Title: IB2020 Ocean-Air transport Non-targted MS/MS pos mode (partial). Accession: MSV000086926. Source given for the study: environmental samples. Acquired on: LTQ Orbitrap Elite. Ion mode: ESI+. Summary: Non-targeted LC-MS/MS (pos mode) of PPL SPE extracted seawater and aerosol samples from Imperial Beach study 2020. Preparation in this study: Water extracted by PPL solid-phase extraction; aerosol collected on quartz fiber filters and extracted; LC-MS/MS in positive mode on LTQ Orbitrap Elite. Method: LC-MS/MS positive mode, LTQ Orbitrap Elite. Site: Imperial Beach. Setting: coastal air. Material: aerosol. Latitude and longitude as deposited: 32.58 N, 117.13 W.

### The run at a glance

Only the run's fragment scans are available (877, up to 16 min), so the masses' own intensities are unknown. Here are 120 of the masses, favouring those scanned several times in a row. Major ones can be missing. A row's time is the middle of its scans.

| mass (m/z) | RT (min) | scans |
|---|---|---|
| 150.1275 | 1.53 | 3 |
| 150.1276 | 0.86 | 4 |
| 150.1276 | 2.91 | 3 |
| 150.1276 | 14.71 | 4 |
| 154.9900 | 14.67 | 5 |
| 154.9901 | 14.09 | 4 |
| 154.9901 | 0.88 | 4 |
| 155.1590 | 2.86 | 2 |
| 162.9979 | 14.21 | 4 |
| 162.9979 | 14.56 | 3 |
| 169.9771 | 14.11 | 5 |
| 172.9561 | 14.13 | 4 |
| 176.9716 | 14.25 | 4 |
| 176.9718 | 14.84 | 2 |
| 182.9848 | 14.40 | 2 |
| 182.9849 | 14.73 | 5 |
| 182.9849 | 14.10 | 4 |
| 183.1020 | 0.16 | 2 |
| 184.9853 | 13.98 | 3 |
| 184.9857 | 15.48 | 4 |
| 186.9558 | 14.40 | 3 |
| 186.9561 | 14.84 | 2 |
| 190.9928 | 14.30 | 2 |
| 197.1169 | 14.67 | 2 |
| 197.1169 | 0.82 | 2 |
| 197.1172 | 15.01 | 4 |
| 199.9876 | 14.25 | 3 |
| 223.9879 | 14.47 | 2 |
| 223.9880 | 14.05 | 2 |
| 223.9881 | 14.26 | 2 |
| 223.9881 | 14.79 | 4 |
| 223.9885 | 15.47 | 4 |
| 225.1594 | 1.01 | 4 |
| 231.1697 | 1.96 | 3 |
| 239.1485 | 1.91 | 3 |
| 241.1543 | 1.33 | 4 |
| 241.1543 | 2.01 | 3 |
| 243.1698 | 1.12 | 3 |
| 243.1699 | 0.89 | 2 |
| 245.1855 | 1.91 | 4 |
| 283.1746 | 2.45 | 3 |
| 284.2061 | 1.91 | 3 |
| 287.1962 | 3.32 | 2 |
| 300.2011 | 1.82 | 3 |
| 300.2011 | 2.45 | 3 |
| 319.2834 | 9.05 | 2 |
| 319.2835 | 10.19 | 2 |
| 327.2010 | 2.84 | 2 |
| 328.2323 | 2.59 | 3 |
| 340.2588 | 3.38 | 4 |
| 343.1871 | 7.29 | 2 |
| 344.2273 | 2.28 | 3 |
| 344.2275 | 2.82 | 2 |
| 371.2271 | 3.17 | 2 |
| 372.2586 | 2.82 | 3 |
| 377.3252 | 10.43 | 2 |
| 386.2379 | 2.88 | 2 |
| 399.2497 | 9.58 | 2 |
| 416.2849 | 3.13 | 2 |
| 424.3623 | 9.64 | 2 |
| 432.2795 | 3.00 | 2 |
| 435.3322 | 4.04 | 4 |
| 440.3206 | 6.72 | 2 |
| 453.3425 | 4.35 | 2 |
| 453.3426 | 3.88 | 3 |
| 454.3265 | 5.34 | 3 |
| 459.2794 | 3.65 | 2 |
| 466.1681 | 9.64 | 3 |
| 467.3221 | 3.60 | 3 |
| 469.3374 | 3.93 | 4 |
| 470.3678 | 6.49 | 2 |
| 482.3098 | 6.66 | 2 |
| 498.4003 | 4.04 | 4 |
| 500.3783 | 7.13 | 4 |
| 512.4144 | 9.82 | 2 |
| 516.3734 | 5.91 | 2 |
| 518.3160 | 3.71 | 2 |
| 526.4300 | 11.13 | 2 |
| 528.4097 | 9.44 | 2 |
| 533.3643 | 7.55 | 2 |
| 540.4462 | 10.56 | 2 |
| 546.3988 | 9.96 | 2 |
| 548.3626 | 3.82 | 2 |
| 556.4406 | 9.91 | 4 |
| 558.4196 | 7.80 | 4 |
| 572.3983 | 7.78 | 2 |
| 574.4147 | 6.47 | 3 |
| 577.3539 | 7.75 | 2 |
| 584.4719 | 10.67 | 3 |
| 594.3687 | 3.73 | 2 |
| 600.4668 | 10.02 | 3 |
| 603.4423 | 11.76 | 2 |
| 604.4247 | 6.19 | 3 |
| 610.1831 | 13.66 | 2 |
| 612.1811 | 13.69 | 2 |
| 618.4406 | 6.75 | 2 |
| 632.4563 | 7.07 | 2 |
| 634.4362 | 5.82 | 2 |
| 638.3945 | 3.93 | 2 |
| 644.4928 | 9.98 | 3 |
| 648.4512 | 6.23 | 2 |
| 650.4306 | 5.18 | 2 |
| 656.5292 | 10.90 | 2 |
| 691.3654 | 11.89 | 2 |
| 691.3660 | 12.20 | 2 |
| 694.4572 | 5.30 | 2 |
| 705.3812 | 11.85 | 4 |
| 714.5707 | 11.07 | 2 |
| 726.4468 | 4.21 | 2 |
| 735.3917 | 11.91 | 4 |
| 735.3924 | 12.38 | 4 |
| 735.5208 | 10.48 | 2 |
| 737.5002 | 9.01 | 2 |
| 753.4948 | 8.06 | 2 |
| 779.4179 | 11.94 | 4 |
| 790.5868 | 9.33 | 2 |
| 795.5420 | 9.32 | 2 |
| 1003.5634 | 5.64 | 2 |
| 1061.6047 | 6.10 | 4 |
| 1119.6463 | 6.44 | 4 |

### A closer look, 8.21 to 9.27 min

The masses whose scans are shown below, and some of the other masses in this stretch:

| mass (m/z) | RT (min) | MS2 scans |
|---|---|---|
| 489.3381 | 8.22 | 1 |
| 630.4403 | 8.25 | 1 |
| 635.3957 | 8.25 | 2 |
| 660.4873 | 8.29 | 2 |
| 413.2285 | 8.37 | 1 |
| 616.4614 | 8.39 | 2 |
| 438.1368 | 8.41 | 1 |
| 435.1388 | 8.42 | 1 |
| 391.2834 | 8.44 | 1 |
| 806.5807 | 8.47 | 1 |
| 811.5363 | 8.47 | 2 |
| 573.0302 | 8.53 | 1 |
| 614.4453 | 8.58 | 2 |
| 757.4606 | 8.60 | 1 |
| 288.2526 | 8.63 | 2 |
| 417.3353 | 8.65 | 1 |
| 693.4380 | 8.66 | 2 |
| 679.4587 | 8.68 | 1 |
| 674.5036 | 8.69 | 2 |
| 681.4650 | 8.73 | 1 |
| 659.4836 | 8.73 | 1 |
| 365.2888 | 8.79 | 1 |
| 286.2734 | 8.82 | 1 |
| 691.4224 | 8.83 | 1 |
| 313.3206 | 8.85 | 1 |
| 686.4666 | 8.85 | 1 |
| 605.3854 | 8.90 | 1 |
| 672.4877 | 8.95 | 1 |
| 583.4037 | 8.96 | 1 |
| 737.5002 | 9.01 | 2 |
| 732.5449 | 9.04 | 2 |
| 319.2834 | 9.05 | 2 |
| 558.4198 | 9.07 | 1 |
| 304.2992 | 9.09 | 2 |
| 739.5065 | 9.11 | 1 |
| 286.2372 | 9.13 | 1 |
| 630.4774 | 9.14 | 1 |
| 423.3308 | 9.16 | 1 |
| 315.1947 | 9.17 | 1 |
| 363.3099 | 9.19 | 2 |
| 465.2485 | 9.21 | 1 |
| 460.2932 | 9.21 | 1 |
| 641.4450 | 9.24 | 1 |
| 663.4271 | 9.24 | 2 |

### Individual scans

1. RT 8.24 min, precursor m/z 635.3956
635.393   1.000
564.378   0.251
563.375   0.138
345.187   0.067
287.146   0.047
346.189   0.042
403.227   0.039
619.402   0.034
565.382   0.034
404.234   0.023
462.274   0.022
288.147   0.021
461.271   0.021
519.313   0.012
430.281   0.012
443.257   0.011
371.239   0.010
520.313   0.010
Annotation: The ion is C30H60NaO12+. This ion alone may not settle the call.

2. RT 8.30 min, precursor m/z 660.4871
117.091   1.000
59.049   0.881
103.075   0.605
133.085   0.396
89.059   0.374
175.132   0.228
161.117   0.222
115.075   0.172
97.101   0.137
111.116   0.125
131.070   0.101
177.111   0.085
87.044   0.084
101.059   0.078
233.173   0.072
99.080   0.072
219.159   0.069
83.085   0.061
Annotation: Ion C32H70NO12+, likely [M+NH4]+ of C32H66O12; structure open. Confidence 0.92. Likely class: Organooxygen compounds.
Assigned peaks: 59.049 C3H7O+; 83.085 C6H11+; 87.044 C4H7O2+; 89.059 C4H9O2+; 97.101 C7H13+; 99.080 C6H11O+; 101.059 C5H9O2+; 103.075 C5H11O2+; 111.116 C8H15+; 115.075 C6H11O2+; 117.091 C6H13O2+; 131.070 C6H11O3+; 133.085 C6H13O3+; 161.117 C8H17O3+; 175.132 C9H19O3+; 177.111 C8H17O4+; 219.159 C11H23O4+; 233.173 C12H25O4+

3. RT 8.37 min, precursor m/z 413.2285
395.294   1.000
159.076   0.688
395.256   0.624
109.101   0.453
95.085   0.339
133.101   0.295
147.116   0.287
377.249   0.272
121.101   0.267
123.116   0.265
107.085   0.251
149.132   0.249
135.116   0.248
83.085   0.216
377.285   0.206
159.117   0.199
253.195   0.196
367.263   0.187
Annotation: Ion C18H38O8P+, likely [M+H]+ of C18H37O8P; structure open. Confidence 0.80. Likely class: Organic phosphoric acids and derivatives. This ion alone may not settle the call.
Assigned peaks: 83.085 C6H11+; 95.085 C7H11+; 107.085 C8H11+; 109.101 C8H13+; 121.101 C9H13+; 123.116 C9H15+; 133.101 C10H13+; 135.116 C10H15+; 147.116 C11H15+; 149.132 C11H17+; 159.117 C12H15+

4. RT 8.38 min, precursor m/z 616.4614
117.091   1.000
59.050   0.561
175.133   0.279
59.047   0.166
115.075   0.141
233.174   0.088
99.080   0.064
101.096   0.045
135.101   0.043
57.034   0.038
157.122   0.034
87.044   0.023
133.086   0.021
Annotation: Tentatively PPG (10), CC(O)COC(C)COC(C)COC(C)COC(C)COC(C)COC(C)COC(C)COC(C)COC(C)CO (C30H62O11, [M+NH4]+). Confidence 0.65. Likely class: Organooxygen compounds.
Possible structures for C30H62O11 [M+NH4]+ (probability): PPG (10), CC(O)COC(C)COC(C)COC(C)COC(C)COC(C)COC(C)COC(C)COC(C)COC(C)CO: 0.65; CC(O)COC(C)COC(C)COC(C)COC(C)COCC(C)OCC(C)OCC(C)OCC(C)OCC(C)O: 0.07; other: 0.28
Assigned peaks: 59.050 C3H7O+; 99.080 C6H11O+; 101.096 C6H13O+; 115.075 C6H11O2+; 117.091 C6H13O2+; 135.101 C6H15O3+; 175.133 C9H19O3+; 233.174 C12H25O4+

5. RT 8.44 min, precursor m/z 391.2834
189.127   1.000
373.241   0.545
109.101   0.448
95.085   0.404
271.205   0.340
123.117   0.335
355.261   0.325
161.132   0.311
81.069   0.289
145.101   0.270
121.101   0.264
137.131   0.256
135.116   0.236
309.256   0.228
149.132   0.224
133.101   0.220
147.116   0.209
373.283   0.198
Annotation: Ion C24H39O4+, likely [M+H]+ of C24H38O4; structure open. Confidence 0.72.
Assigned peaks: 81.069 C6H9+; 95.085 C7H11+; 109.101 C8H13+; 121.101 C9H13+; 123.117 C9H15+; 133.101 C10H13+; 135.116 C10H15+; 137.131 C10H17+; 145.101 C11H13+; 147.116 C11H15+; 149.132 C11H17+; 161.132 C12H17+; 189.127 C13H17O+; 271.205 C19H27O+; 309.256 C23H33+; 355.261 C24H35O2+ (2 H2O lost)

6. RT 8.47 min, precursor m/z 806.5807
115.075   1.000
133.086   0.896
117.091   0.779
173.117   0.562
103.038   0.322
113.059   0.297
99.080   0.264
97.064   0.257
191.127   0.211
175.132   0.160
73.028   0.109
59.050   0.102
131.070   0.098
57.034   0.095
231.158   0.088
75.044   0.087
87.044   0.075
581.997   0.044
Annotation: Ion C39H84NO15+, likely [M+NH4]+ of C39H80O15; structure open. Confidence 0.73.
Assigned peaks: 57.034 C3H5O+; 59.050 C3H7O+; 73.028 C3H5O2+; 75.044 C3H7O2+; 87.044 C4H7O2+; 97.064 C6H9O+; 99.080 C6H11O+; 103.038 C4H7O3+; 113.059 C6H9O2+; 115.075 C6H11O2+; 117.091 C6H13O2+; 131.070 C6H11O3+; 133.086 C6H13O3+; 173.117 C9H17O3+; 175.132 C9H19O3+; 191.127 C9H19O4+; 231.158 C12H23O4+

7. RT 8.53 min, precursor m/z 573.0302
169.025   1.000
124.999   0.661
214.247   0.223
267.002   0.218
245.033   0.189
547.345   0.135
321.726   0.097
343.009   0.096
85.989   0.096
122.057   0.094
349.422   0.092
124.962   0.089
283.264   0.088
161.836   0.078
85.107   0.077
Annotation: Formula candidates: C23H20NaO12P2+, score 0.10.

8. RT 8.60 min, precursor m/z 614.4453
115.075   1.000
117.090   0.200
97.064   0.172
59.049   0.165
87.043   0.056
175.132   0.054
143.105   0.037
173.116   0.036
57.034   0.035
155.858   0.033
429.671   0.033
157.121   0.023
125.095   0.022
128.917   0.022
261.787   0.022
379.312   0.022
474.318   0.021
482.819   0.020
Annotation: Ion C30H64NO11+, likely [M+NH4]+ of C30H60O11; structure open. Confidence 0.94. Likely class: Organooxygen compounds.
Possible structures for C30H60O11 [M+NH4]+ (probability): CC(O)COC(C)COC(C)COC(C)COC(C)COC(C)COC(C)COC(C)COC(C)COCC1CO1 (in silico): 0.13; other: 0.87
Assigned peaks: 59.049 C3H7O+; 87.043 C4H7O2+; 97.064 C6H9O+; 115.075 C6H11O2+; 117.090 C6H13O2+; 175.132 C9H19O3+

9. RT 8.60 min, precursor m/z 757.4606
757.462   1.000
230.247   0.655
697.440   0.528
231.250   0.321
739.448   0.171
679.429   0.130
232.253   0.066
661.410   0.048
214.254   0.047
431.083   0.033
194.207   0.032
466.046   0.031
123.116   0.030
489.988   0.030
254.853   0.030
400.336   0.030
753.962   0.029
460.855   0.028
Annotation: Ion formula probably C42H65N2O10+. A better scan would help confirm this. Confidence 0.81.
Assigned peaks: 123.116 C9H15+; 230.247 C14H32NO+; 679.429 C40H59N2O7+ (C2H6O3 lost); 697.440 C40H61N2O8+ (C2H4O2 lost); 739.448 C42H63N2O9+ (H2O lost); 757.462 C42H65N2O10+ (precursor)

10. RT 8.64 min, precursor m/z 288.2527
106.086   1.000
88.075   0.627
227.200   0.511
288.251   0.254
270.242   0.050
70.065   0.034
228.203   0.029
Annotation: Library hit: Lauryl diethanolamide; C16H33NO3; [M+H]+; CCCCCCCCCCCC(=O)N(CCO)CCO. Chain, branch and double-bond positions are not determined. Belongs to Lipids and lipid-like molecules / Fatty Acyls.
Assigned peaks: 70.065 C4H8N+; 88.075 C4H10NO+; 106.086 C4H12NO2+; 227.200 C14H27O2+ (C2H7NO lost); 270.242 C16H32NO2+ (H2O lost); 288.251 C16H34NO3+ (precursor)

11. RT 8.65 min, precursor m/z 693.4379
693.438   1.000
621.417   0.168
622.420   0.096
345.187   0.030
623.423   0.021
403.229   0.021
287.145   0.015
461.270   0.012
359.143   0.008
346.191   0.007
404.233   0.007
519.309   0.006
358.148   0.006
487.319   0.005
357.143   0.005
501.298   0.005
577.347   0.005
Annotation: Ion C33H66NaO13+, likely [M+Na]+ of C33H66O13; structure open. This ion alone may not settle the call. Confidence 0.88.
Assigned peaks: 287.145 C12H24NaO6+; 345.187 C15H30NaO7+; 403.229 C18H36NaO8+; 461.270 C21H42NaO9+; 621.417 C30H62NaO11+ (C3H4O2 lost); 693.438 C33H66NaO13+ (precursor)

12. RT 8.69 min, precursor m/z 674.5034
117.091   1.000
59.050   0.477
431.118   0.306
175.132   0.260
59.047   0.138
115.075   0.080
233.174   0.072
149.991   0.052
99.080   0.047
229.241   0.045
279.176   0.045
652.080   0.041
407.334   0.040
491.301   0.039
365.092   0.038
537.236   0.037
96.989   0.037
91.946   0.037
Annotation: Likely PPG (11), CC(O)COC(C)COC(C)COC(C)COC(C)COC(C)COC(C)COC(C)COC(C)COC(C)COC(C)CO (C33H68O12, [M+NH4]+). Confidence 0.85. Likely class: Organooxygen compounds.
Possible structures for C33H68O12 [M+NH4]+ (probability): PPG (11), CC(O)COC(C)COC(C)COC(C)COC(C)COC(C)COC(C)COC(C)COC(C)COC(C)COC(C)CO: 0.85; other: 0.15
Assigned peaks: 59.050 C3H7O+; 99.080 C6H11O+; 115.075 C6H11O2+; 117.091 C6H13O2+; 175.132 C9H19O3+; 233.174 C12H25O4+; 407.334 C22H47O6+

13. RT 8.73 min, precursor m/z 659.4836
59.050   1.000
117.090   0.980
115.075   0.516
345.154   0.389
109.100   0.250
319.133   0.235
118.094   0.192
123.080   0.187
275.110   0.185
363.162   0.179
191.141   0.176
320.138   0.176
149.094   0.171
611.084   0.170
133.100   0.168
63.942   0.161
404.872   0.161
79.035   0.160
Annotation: Ion formula probably C33H69O12+. The selected precursor is its M+2 isotope peak.

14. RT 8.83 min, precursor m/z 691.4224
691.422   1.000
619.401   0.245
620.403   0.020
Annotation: Ion C33H64NaO13+, likely [M+Na]+ of C33H64O13; structure open. This ion alone may not settle the call. Confidence 0.78.
Assigned peaks: 619.401 C30H60NaO11+ (C3H4O2 lost); 691.422 C33H64NaO13+ (precursor)

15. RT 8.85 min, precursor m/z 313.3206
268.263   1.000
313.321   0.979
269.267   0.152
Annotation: [M+H]+ of C19H40N2O; a weak lead is N-[3-(dimethylamino)propyl]tetradecanamide, CCCCCCCCCCCCCC(=O)NCCCN(C)C or something close to it. Confidence 0.68.
Assigned peaks: 268.263 C17H34NO+ (C2H7N lost); 313.321 C19H41N2O+ (precursor)

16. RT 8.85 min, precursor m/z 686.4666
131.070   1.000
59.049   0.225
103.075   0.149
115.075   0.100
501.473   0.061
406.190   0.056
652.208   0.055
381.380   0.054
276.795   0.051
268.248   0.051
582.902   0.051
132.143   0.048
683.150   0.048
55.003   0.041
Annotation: Appears at about the same time as scan 14, and the two masses fit one molecule, C33H64O13, as [M+Na]+ there and [M+NH4]+ here. So this ion is probably C33H68NO13+.
Assigned peaks: 59.049 C3H7O+; 103.075 C5H11O2+; 115.075 C6H11O2+; 131.070 C6H11O3+; 406.190 C14H32NO12+

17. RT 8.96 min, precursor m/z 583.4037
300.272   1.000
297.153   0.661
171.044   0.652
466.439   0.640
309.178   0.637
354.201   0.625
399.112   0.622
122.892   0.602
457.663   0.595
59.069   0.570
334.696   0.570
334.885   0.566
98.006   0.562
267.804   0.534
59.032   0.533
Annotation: Ion formula probably C29H59O11+. This ion alone may not settle the call.

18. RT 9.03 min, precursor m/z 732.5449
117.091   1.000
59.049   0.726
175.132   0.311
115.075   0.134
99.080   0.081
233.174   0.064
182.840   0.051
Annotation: PPG (12), CC(O)COC(C)COC(C)COC(C)COC(C)COC(C)COC(C)COC(C)COC(C)COC(C)COC(C)COC(C)CO; C36H74O13, [M+NH4]+. No standard was run. Confidence 0.94. Likely class: Organooxygen compounds.
Possible structures for C36H74O13 [M+NH4]+ (probability): PPG (12), CC(O)COC(C)COC(C)COC(C)COC(C)COC(C)COC(C)COC(C)COC(C)COC(C)COC(C)COC(C)CO: 0.94; other: 0.06
Assigned peaks: 59.049 C3H7O+; 99.080 C6H11O+; 115.075 C6H11O2+; 117.091 C6H13O2+; 175.132 C9H19O3+; 233.174 C12H25O4+

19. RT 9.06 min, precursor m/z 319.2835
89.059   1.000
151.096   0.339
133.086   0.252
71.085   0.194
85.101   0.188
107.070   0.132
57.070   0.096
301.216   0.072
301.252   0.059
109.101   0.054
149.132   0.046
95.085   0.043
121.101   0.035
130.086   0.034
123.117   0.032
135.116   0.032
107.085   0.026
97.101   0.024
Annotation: C18H38O4, [M+H]+: Triethylene Glycol Monododecyl Ether or an isomer (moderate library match). CCCCCCCCCCCCOCCOCCOCCO The spectrum does not place double bonds or branches.
Assigned peaks: 57.070 C4H9+; 71.085 C5H11+; 85.101 C6H13+; 97.101 C7H13+; 107.070 C4H11O3+; 151.096 C6H15O4+

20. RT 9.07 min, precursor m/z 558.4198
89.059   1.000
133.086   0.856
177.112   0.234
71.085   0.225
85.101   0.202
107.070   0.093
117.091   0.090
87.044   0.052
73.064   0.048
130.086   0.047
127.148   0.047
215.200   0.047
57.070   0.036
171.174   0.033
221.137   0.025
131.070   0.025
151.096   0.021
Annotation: Tentatively CCCCCCCCCOCCOCCOCCOCCOCCOCCOCCOCCOCCO (C27H56O10, [M+NH4]+). Confidence 0.54. Likely class: Organooxygen compounds.
Possible structures for C27H56O10 [M+NH4]+ (probability): CCCCCCCCCOCCOCCOCCOCCOCCOCCOCCOCCOCCO: 0.54; other: 0.46
Assigned peaks: 71.085 C5H11+; 73.064 C4H9O+; 85.101 C6H13+; 87.044 C4H7O2+; 89.059 C4H9O2+; 107.070 C4H11O3+; 117.091 C6H13O2+; 127.148 C9H19+; 133.086 C6H13O3+; 177.112 C8H17O4+; 215.200 C13H27O2+

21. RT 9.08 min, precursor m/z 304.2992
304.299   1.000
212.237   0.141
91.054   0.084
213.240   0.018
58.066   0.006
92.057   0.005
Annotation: Benzododecinium, CCCCCCCCCCCC[N+](C)(C)Cc1ccccc1 or a close isomer (C21H38N, [M]+). Confidence 0.93. Likely class: Benzene and substituted derivatives.
Assigned peaks: 58.066 C3H8N+; 91.054 C7H7+; 212.237 C14H30N+ (C7H8 lost); 304.299 C21H38N+ (precursor)

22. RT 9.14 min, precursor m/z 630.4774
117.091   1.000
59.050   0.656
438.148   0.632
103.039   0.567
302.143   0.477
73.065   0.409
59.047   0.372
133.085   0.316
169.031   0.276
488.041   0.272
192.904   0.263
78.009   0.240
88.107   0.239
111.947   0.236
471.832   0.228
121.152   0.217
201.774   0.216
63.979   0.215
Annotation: Low-mass fragments fit 133.085 C6H13O3+, 117.091 C6H13O2+, 103.039 C4H7O3+, 73.065 C4H9O+.

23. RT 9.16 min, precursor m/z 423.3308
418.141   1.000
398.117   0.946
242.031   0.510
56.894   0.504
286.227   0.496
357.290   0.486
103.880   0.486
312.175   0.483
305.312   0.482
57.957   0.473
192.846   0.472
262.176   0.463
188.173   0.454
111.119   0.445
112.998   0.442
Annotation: The ion is C22H47O7+. A better scan would help confirm this.

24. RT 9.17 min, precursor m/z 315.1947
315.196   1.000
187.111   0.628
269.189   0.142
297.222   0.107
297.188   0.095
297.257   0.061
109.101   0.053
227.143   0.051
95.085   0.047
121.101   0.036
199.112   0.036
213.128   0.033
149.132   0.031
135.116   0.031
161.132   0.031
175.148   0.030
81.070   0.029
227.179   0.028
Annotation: [M+H]+ of C20H26O3; a weak lead is CC(C)c1ccc2c(c1)C(=O)CC1C(C)(C(=O)O)CCCC21C or something close to it. Confidence 0.57. Likely class: Prenol lipids.
Possible structures for C20H26O3 [M+H]+ (probability): CC(C)c1ccc2c(c1)C(=O)CC1C(C)(C(=O)O)CCCC21C: 0.46; CC(C)c1ccc2c(c1)C(=O)CC1C(C)(OC=O)CCCC21C: 0.08; 12-Oxograndiflorenic acid, C=C1CC23CCC4C(C)(C(=O)O)CCCC4(C)C2=CC(=O)C1C3: 0.06; CC(C)c1ccc2c(c1)CC(=O)C1C(C)(C(=O)O)CCCC21C: 0.05; CC(C)c1ccc2c(c1)C(=O)CC1(C)C(C(=O)O)CCCC21C: 0.04; other: 0.31
Assigned peaks: 81.070 C6H9+; 95.085 C7H11+; 109.101 C8H13+; 121.101 C9H13+; 135.116 C10H15+; 149.132 C11H17+; 161.132 C12H17+; 175.148 C13H19+; 187.111 C13H15O+; 199.112 C14H15O+; 227.143 C16H19O+ (C4H8O2 lost); 227.179 C17H23+ (C3H4O3 lost); 269.189 C19H25O+ (CH2O2 lost); 315.196 C20H27O3+ (precursor)

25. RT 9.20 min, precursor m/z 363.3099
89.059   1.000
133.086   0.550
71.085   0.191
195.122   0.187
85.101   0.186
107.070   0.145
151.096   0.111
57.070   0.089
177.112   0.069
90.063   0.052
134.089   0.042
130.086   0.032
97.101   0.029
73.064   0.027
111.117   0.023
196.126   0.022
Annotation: [M+H]+ of C20H42O5; a weak lead is 3,6,9,12-Tetraoxatetracosan-1-ol, CCCCCCCCCCCCOCCOCCOCCOCCO or something close to it. Confidence 0.56. Likely class: Organooxygen compounds.
Assigned peaks: 57.070 C4H9+; 71.085 C5H11+; 85.101 C6H13+; 107.070 C4H11O3+; 151.096 C6H15O4+; 195.122 C8H19O5+

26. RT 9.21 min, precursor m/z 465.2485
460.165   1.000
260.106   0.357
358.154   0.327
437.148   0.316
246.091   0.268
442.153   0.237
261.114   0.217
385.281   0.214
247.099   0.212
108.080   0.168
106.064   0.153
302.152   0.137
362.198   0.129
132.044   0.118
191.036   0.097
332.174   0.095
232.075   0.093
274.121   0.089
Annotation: Mass differences fit HPO3 to 385.281. Low-mass fragments fit 108.080 C7H10N+, 106.064 C7H8N+.

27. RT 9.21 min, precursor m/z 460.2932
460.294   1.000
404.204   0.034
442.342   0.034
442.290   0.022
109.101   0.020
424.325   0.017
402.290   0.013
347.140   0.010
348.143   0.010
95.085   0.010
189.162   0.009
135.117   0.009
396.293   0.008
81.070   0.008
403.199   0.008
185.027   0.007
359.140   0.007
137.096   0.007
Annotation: Ion formula probably C20H46NO8S+. The call may need more than this one scan.

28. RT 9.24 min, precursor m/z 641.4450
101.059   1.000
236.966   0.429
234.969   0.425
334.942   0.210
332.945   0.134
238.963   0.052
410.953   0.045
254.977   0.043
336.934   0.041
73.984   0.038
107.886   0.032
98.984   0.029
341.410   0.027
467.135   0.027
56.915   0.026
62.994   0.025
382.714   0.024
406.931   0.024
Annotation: Ion formula probably C32H65O12+. This ion alone may not settle the call.

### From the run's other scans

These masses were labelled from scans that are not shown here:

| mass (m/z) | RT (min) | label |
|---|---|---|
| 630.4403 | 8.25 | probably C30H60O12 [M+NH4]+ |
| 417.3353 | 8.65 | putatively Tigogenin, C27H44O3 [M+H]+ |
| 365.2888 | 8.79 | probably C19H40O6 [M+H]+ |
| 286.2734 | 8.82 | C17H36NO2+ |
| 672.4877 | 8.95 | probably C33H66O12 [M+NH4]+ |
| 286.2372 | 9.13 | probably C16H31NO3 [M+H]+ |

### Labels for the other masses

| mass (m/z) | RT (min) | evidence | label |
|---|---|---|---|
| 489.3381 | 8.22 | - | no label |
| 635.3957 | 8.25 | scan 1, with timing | probably [M+Na]+ of the molecule that gives 630.4403 (C30H60O12) |
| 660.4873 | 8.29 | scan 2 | probably C32H66O12 [M+NH4]+ |
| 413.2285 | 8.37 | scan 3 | probably C18H37O8P [M+H]+ |
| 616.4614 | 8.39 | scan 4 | tentatively PPG (10), C30H62O11 [M+NH4]+, usually a lab contaminant |
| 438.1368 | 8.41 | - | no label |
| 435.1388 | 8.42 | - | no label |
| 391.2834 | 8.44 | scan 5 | probably C24H38O4 [M+H]+ |
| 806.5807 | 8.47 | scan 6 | probably C39H80O15 [M+NH4]+ |
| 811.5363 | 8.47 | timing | probably [M+Na]+ of the molecule that gives 806.5807 (C39H80O15) |
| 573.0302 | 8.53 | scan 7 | no label |
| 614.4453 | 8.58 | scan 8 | probably C30H60O11 [M+NH4]+ |
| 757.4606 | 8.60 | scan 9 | tentatively C42H65N2O10+ |
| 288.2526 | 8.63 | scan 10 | putatively Lauryl diethanolamide or an isomer, C16H33NO3 [M+H]+, usually a lab contaminant |
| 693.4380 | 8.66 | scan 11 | probably C33H66O13 [M+Na]+ |
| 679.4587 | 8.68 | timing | probably [M+Na]+ of the molecule that gives 674.5036 (likely PPG (11)), usually a lab contaminant |
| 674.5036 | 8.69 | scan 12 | likely PPG (11), C33H68O12 [M+NH4]+, usually a lab contaminant |
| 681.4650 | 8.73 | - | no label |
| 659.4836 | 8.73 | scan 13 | perhaps an isotope peak of C33H69O12+ |
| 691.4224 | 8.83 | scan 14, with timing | probably [M+Na]+ of the molecule that gives 686.4666 (C33H64O13) |
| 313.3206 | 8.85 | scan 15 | tentatively N-[3-(dimethylamino)propyl]tetradecanamide or an isomer, C19H40N2O [M+H]+, usually a lab contaminant |
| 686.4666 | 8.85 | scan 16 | probably C33H64O13 [M+NH4]+ |
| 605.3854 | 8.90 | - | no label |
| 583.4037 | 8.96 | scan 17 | tentatively C29H59O11+ |
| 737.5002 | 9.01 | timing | probably [M+Na]+ of the molecule that gives 732.5449 (PPG (12)), usually a lab contaminant |
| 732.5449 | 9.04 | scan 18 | PPG (12), C36H74O13 [M+NH4]+, usually a lab contaminant |
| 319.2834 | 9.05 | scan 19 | tentatively Triethylene Glycol Monododecyl Ether or an isomer, C18H38O4 [M+H]+, usually a lab contaminant |
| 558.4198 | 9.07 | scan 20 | tentatively CCCCCCCCCOCCOCCOCCOCCOCCOCCOCCOCCOCCO, C27H56O10 [M+NH4]+, usually a lab contaminant |
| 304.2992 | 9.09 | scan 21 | Benzododecinium or an isomer, C21H38N [M]+, usually a lab contaminant |
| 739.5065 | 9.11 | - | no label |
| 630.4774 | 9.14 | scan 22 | no label |
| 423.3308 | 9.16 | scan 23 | probably C22H47O7+ |
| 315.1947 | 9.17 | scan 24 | tentatively CC(C)c1ccc2c(c1)C(=O)CC1C(C)(C(=O)O)CCCC21C or an isomer, C20H26O3 [M+H]+ |
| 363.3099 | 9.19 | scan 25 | tentatively 3,6,9,12-Tetraoxatetracosan-1-ol or an isomer, C20H42O5 [M+H]+, usually a lab contaminant |
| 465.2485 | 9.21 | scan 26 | no label |
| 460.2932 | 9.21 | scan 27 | tentatively C20H46NO8S+ |
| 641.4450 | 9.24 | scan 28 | tentatively C32H65O12+ |
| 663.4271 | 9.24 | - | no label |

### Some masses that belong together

- At 8.25 min, 2 masses probably come from one molecule, C30H60O12: 630.4403 [M+NH4]+ and 635.3957 [M+Na]+.
- At 8.47 min, 2 masses probably come from one molecule, C39H80O15: 806.5807 [M+NH4]+ and 811.5363 [M+Na]+.
- At 8.69 min, 2 masses probably come from one molecule, likely PPG (11) (C33H68O12), usually a lab contaminant: 674.5036 [M+NH4]+ and 679.4587 [M+Na]+.
- At 8.85 min, 2 masses probably come from one molecule, C33H64O13: 686.4666 [M+NH4]+ and 691.4224 [M+Na]+.
- At 9.04 min, 2 masses probably come from one molecule, PPG (12) (C36H74O13), usually a lab contaminant: 732.5449 [M+NH4]+ and 737.5002 [M+Na]+.